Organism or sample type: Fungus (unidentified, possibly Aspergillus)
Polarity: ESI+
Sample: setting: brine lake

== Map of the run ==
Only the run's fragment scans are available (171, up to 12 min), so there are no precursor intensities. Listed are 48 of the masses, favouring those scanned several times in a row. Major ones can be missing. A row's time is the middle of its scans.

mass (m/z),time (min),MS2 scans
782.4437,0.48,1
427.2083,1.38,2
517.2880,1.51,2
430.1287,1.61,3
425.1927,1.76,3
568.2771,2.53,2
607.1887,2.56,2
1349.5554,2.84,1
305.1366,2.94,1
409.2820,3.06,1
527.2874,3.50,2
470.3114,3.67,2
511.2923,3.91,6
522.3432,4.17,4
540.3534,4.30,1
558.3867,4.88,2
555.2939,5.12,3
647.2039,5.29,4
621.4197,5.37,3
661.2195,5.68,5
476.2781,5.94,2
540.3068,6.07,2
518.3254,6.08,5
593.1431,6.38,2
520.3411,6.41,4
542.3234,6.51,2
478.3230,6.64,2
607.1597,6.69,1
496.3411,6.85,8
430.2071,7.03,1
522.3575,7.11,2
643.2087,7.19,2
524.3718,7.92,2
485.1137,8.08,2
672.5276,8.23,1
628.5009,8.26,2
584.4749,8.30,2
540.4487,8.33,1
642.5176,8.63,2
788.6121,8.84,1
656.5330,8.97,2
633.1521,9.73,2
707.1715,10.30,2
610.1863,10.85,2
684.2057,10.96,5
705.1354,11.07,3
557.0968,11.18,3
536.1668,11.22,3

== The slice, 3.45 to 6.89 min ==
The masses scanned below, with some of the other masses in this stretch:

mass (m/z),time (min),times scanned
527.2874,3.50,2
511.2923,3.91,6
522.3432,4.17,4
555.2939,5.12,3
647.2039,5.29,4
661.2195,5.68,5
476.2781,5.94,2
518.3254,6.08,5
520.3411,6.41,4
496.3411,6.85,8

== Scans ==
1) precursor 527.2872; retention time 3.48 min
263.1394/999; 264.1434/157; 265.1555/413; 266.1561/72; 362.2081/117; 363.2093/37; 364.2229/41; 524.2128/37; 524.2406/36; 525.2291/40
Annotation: C28H39N4O6+; most likely C28H38N4O6 as [M+H]+. No structure assigned.
Possible structures for C28H38N4O6 [M+H]+ (probability):
- Bilaid C, CC(C)C(NC(=O)C(N)Cc1ccc(O)cc1)C(=O)NC(C(=O)NC(Cc1ccccc1)C(=O)O)C(C)C: 0.37
- not listed: 0.63

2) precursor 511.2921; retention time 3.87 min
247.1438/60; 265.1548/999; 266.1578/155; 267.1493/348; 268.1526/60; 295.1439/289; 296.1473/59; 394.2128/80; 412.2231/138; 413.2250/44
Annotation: C28H39N4O5+; most likely C28H38N4O5 as [M+H]+. No structure assigned. Likely class: Polypeptides.
Possible structures for C28H38N4O5 [M+H]+ (probability):
- CC(C)C(N)C(=O)NC(Cc1ccccc1)C(=O)NC(Cc1ccccc1)C(=O)NC(C(=O)O)C(C)C (in silico): 0.22
- not listed: 0.78

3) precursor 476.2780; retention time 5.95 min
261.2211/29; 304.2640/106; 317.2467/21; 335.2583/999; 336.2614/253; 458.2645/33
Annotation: C23H43NO7P+; most likely C23H42NO7P as [M+H]+. No structure assigned. Likely class: Glycerophospholipids.

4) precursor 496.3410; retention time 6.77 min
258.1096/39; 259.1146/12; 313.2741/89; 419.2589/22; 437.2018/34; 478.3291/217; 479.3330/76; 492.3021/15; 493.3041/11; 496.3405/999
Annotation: The ion is C24H51NO7P+.

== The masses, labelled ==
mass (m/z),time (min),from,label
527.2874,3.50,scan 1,probably C28H38N4O6 [M+H]+
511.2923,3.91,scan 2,probably C28H38N4O5 [M+H]+
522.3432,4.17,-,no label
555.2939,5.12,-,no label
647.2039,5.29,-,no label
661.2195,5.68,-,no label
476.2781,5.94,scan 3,probably C23H42NO7P [M+H]+
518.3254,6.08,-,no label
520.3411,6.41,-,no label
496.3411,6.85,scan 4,C24H51NO7P+